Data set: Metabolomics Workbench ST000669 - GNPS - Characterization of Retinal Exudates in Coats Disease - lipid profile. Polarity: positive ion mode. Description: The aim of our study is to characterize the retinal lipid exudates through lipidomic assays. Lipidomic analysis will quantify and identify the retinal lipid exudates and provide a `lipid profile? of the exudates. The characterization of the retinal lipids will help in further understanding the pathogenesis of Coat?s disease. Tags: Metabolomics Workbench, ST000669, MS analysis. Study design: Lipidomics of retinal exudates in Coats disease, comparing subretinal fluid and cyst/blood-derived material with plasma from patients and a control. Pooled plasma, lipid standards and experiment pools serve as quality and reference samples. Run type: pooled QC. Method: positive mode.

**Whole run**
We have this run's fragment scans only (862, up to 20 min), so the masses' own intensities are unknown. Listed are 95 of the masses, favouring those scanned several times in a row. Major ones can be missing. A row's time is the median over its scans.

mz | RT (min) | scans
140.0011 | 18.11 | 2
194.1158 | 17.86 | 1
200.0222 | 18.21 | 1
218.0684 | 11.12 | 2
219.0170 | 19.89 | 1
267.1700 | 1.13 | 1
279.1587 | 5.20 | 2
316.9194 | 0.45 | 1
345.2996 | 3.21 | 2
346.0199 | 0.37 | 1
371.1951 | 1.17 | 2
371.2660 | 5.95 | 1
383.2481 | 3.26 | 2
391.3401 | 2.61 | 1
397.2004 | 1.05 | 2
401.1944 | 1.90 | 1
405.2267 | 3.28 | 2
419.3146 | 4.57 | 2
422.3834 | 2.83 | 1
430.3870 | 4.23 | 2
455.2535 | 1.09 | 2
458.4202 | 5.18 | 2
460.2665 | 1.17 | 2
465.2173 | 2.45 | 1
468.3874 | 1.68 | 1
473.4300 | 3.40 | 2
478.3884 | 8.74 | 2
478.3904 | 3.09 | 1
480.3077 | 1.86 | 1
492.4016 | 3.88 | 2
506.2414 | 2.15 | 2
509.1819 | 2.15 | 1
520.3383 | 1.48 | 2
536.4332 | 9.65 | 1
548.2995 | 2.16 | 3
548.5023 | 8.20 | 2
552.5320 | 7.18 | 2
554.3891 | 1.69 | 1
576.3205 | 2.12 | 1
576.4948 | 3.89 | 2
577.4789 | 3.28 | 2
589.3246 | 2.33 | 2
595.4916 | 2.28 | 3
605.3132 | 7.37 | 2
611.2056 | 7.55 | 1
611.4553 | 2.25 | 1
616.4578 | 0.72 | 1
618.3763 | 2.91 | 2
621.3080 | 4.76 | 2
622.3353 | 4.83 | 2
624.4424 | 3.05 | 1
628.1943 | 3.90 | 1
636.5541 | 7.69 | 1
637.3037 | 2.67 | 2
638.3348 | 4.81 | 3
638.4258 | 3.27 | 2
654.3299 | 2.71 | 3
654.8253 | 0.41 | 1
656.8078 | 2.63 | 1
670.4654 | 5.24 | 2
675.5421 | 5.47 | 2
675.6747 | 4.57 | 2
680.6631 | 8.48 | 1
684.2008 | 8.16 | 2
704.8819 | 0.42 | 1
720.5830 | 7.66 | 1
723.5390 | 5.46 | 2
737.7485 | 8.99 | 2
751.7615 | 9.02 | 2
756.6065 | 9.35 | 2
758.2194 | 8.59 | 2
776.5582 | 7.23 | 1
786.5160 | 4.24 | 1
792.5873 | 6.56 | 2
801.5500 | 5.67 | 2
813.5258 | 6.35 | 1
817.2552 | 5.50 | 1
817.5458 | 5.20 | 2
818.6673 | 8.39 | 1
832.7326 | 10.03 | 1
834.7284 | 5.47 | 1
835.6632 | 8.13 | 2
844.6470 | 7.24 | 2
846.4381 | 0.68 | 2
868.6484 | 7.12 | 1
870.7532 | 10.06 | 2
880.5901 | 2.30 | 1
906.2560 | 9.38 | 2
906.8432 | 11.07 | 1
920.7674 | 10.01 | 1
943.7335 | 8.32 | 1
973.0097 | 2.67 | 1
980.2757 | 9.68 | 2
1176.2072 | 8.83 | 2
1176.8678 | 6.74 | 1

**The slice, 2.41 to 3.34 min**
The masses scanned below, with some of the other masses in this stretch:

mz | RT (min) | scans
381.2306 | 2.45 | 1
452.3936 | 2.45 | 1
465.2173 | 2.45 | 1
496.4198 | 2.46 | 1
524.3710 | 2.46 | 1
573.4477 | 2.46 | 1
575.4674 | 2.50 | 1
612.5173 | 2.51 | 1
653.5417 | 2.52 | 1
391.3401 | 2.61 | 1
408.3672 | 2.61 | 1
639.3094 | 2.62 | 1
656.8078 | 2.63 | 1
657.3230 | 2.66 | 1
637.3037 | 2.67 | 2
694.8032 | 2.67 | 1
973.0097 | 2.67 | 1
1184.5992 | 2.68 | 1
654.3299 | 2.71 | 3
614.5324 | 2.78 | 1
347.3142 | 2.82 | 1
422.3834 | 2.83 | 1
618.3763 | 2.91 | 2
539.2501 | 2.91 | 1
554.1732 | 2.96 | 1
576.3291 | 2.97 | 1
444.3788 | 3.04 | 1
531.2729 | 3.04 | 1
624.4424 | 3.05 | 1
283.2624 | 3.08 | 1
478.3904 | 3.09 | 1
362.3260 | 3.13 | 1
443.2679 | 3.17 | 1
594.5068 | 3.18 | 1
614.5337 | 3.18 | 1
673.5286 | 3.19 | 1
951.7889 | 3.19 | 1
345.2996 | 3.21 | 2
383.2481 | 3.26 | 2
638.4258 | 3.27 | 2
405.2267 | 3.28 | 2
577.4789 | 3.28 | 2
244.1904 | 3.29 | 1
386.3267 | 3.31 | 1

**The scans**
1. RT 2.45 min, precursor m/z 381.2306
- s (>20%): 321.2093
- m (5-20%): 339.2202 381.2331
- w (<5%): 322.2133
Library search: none. Formula: undetermined. Mass differences fit C2H2O to 339.2202, C2H4O2 to 321.2093.

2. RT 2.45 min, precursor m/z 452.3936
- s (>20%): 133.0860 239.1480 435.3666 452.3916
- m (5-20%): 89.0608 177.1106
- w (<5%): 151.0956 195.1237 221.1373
Likely formula C24H50O6 ([M+NH4]+, ion C24H54NO6+). Confidence 0.98.
Annotated peaks: 239.1480: C10H23O6+; 435.3666: C24H51O6+ (loss of NH3); 452.3916: C24H54NO6+ precursor
Ranked candidates for C24H50O6 [M+NH4]+: CCCCCCCCCCCCCCOCCOCCOCCOCCOCCO (0.43); CCCCCCCCCCCCC(C)OCCOCCOCCOCCOCCO (in silico) (0.05); something else (0.52)

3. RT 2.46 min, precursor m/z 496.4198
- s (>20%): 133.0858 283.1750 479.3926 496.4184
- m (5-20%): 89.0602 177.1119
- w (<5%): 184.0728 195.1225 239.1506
Likely formula C26H54O7 ([M+NH4]+, ion C26H58NO7+). Confidence 0.99.
Annotated peaks: 283.1750: C12H27O7+; 479.3926: C26H55O7+ (loss of NH3); 496.4184: C26H58NO7+ precursor

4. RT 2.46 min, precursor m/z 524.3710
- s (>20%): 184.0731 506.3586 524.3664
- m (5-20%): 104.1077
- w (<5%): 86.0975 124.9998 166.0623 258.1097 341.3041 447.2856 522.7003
[M+H]+ of LPC 18:0, C26H54NO7P (rule-based lipid annotation).
Annotated peaks: 104.1077: C5H14NO+; 124.9998: C2H6O4P+; 184.0731: C5H15NO4P+; 341.3041: C21H41O3+; 506.3586: C26H53NO6P+ (loss of H2O); 524.3664: C26H55NO7P+ precursor

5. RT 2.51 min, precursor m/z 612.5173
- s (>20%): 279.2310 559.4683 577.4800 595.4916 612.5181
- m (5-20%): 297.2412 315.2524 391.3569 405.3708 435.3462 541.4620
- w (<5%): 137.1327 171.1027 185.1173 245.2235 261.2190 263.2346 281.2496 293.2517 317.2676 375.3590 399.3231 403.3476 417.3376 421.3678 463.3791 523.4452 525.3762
Likely formula C36H66O6 ([M+NH4]+, ion C36H70NO6+). Confidence 0.86.
Annotated peaks: 185.1173: C10H17O3+; 279.2310: C18H31O2+; 297.2412: C18H33O3+; 315.2524: C18H35O4+; 375.3590: C26H47O+; 391.3569: C26H47O2+; 405.3708: C27H49O2+; 541.4620: C36H61O3+; 559.4683: C36H63O4+ (loss of 2 H2O + NH3); 577.4800: C36H65O5+ (loss of H2O + NH3); 595.4916: C36H67O6+ (loss of NH3); 612.5181: C36H70NO6+ precursor

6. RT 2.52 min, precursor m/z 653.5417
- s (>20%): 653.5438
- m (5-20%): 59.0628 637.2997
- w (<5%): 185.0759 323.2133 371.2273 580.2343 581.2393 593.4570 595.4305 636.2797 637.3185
Ion formula probably C38H73N2O6+. Another ion of the same compound would help confirm this.

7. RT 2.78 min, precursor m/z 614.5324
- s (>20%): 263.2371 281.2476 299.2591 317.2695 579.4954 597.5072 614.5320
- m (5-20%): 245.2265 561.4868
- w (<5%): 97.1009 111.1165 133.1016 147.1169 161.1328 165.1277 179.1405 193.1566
Likely formula C36H68O6 ([M+NH4]+, ion C36H72NO6+). Confidence 0.91.
Annotated peaks: 245.2265: C18H29+; 263.2371: C18H31O+; 281.2476: C18H33O2+; 299.2591: C18H35O3+; 317.2695: C18H37O4+; 561.4868: C36H65O4+ (loss of 2 H2O + NH3); 579.4954: C36H67O5+ (loss of H2O + NH3); 597.5072: C36H69O6+ (loss of NH3); 614.5320: C36H72NO6+ precursor

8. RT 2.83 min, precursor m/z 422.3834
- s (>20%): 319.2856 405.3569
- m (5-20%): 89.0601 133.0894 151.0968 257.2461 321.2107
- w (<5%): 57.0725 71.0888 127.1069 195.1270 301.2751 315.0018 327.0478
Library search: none. Formula: undetermined. Mass differences fit NH3 to 405.3569. Fragments with one fitting formula: 89.0601 C4H9O2+.

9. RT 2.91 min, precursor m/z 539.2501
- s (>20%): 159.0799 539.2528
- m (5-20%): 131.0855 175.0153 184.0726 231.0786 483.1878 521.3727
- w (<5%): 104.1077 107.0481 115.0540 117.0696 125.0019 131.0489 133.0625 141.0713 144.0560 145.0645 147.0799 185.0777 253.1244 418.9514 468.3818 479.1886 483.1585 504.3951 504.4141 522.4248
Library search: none. Formula: undetermined. Mass differences fit C4H8 to 483.1878. Fragments with one fitting formula: 131.0855 C10H11+.

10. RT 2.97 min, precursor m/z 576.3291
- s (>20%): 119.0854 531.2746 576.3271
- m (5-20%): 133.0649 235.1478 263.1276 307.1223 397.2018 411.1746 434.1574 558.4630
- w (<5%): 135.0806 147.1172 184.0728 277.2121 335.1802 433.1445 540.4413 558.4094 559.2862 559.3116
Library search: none. Formula candidates: C28H51NO9P+ 0.29. Mass differences fit C2H7N to 531.2746. Fragments with one fitting formula: 119.0854 C9H11+.

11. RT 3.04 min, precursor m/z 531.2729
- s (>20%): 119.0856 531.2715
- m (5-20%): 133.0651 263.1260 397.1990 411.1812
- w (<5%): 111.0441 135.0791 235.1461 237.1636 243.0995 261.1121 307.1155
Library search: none. Formula candidates: C33H39O6+ 0.29. Fragments with one fitting formula: 119.0856 C9H11+.

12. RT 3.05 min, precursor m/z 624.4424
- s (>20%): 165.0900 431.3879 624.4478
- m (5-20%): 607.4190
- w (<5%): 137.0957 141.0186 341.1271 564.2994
Likely formula C35H58O8 ([M+NH4]+, ion C35H62NO8+). Confidence 1.00.
Annotated peaks: 165.0900: C10H13O2+; 431.3879: C29H51O2+; 607.4190: C35H59O8+ (loss of NH3); 624.4478: C35H62NO8+ precursor
Ranked candidates for C35H58O8 [M+NH4]+: Cc1c(C)c2c(c(C)c1OC1OC(C(=O)O)C(O)C(O)C1O)CCC(C)(CCCC(C)CCCC(C)CCCC(C)C)O2 (in silico) (0.23); something else (0.77)

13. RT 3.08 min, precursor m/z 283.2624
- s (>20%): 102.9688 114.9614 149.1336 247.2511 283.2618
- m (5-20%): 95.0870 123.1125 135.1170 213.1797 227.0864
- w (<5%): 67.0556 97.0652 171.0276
Ion formula probably C18H35O2+. This spectrum alone may not be enough to confirm it.

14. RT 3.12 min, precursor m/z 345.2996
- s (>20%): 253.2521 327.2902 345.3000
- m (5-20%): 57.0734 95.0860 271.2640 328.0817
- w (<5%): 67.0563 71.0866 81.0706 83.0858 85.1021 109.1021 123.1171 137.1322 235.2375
The ion is C20H41O4+. Confidence 1.00.
Annotated peaks: 71.0866: C5H11+; 95.0860: C7H11+; 253.2521: C17H33O+ (loss of C3H8O3); 271.2640: C17H35O2+ (loss of C3H6O2); 327.2902: C20H39O3+ (loss of H2O); 345.3000: C20H41O4+ precursor

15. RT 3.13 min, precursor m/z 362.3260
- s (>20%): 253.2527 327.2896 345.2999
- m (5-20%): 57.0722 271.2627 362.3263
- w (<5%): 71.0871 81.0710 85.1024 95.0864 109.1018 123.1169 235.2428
Probably MG 17:0, C20H40O4, as [M+NH4]+. Confidence 0.83.
Annotated peaks: 95.0864: C7H11+; 253.2527: C17H33O+; 271.2627: C17H35O2+ (loss of C3H9NO2); 327.2896: C20H39O3+ (loss of H2O + NH3); 345.2999: C20H41O4+ (loss of NH3); 362.3263: C20H44NO4+ precursor

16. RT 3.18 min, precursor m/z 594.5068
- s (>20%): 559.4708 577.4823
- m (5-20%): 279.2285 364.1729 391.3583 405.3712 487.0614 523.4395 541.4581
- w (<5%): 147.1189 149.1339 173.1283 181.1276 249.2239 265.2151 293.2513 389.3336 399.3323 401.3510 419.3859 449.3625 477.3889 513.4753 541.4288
Likely formula C36H64O5 ([M+NH4]+, ion C36H68NO5+). Confidence 0.86.
Annotated peaks: 265.2151: C17H29O2+; 391.3583: C26H47O2+; 405.3712: C27H49O2+; 419.3859: C28H51O2+; 541.4581: C36H61O3+ (loss of 2 H2O + NH3); 559.4708: C36H63O4+ (loss of H2O + NH3); 577.4823: C36H65O5+ (loss of NH3)

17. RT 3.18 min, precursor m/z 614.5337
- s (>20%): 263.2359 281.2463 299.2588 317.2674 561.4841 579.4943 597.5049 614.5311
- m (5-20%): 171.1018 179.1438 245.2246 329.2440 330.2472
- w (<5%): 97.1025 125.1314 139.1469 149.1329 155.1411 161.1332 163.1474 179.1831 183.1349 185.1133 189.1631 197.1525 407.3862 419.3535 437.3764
Likely formula C36H68O6 ([M+NH4]+, ion C36H72NO6+). Confidence 0.89.
Annotated peaks: 161.1332: C12H17+; 171.1018: C9H15O3+; 179.1438: C12H19O+; 245.2246: C18H29+; 263.2359: C18H31O+; 281.2463: C18H33O2+; 299.2588: C18H35O3+; 317.2674: C18H37O4+; 561.4841: C36H65O4+ (loss of 2 H2O + NH3); 579.4943: C36H67O5+ (loss of H2O + NH3); 597.5049: C36H69O6+ (loss of NH3); 614.5311: C36H72NO6+ precursor

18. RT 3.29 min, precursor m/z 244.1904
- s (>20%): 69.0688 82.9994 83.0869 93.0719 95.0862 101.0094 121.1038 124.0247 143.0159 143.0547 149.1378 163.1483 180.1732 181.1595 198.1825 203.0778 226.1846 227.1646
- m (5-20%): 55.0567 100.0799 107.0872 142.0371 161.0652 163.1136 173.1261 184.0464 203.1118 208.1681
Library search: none. Formula candidates: C13H26NO3+ 0.83. If right, neutral C13H25NO3, [M+H]+. If C13H26NO3+: fragments: 227.1646 C13H23O3+, 208.1681 C13H22NO+, 181.1595 C12H21O+, 180.1732 C12H22N+, 163.1483 C12H19+, 95.0862 C7H11+, 69.0688 C5H9+. Mass differences fit NH3 to 227.1646.

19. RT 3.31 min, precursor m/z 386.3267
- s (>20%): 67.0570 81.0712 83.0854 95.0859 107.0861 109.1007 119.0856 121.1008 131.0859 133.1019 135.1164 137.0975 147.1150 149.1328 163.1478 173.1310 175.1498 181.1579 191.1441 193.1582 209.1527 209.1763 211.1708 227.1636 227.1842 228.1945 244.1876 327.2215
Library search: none. Formula: undetermined. Fragments with one fitting formula: 163.1478 C12H19+, 149.1328 C11H17+, 135.1164 C10H15+, 133.1019 C10H13+, 131.0859 C10H11+, 121.1008 C9H13+, 119.0856 C9H11+, 109.1007 C8H13+, 107.0861 C8H11+, 95.0859 C7H11+, 83.0854 C6H11+.

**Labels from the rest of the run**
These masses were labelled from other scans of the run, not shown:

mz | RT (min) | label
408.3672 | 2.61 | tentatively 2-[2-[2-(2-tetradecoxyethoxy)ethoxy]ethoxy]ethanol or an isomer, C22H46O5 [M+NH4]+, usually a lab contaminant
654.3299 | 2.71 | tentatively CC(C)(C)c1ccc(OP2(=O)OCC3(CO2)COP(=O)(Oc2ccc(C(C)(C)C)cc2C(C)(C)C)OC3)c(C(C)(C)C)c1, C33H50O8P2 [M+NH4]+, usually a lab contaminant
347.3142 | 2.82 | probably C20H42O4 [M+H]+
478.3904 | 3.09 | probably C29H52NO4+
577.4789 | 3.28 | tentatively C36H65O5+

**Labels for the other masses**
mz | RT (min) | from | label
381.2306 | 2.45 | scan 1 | unassigned
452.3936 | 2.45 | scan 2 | probably C24H50O6 [M+NH4]+, in a PEG-type series, so probably a contaminant
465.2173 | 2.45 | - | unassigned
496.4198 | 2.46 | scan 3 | probably C26H54O7 [M+NH4]+, in a PEG-type series, so probably a contaminant
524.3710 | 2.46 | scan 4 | LPC 18:0, C26H54NO7P [M+H]+
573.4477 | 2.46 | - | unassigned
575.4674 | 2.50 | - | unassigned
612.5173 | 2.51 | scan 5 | probably C36H66O6 [M+NH4]+
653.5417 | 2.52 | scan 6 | tentatively C38H73N2O6+
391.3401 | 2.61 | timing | probably [M+H]+ of the molecule that gives 408.3672 (C22H46O5), usually a lab contaminant
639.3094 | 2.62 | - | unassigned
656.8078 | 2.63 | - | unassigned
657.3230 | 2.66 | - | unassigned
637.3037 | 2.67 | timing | probably [M+H]+ of the molecule that gives 654.3299 (C33H50O8P2), usually a lab contaminant
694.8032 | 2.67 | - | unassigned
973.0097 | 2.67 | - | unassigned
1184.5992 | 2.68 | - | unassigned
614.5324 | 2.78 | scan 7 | probably C36H68O6 [M+NH4]+
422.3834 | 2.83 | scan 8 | unassigned
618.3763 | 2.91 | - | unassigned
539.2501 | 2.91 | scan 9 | unassigned
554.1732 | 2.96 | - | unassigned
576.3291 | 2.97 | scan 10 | unassigned
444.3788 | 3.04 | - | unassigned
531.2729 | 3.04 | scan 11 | unassigned
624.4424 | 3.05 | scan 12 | probably C35H58O8 [M+NH4]+
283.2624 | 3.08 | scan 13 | tentatively C18H35O2+
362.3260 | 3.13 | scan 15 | likely MG 17:0, C20H40O4 [M+NH4]+
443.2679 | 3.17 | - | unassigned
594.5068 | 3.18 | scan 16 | probably C36H64O5 [M+NH4]+
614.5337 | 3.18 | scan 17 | probably C36H68O6 [M+NH4]+
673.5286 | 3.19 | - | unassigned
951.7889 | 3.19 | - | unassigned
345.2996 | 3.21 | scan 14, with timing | probably [M+H]+ of the molecule that gives 362.3260 (likely MG 17:0)
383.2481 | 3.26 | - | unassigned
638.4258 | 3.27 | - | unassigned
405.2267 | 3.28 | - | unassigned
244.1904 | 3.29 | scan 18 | unassigned
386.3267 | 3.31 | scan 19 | unassigned

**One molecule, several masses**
- At 2.61 min, 2 masses probably come from one molecule, tentatively 2-[2-[2-(2-tetradecoxyethoxy)ethoxy]ethoxy]ethanol or an isomer (C22H46O5), usually a lab contaminant: 408.3672 [M+NH4]+ and 391.3401 [M+H]+.
- At 2.71 min, 2 masses probably come from one molecule, tentatively CC(C)(C)c1ccc(OP2(=O)OCC3(CO2)COP(=O)(Oc2ccc(C(C)(C)C)cc2C(C)(C)C)OC3)c(C(C)(C)C)c1 (C33H50O8P2), usually a lab contaminant: 654.3299 [M+NH4]+ and 637.3037 [M+H]+.
- At 3.13 min, 2 masses probably come from one molecule, likely MG 17:0 (C20H40O4): 362.3260 [M+NH4]+ and 345.2996 [M+H]+.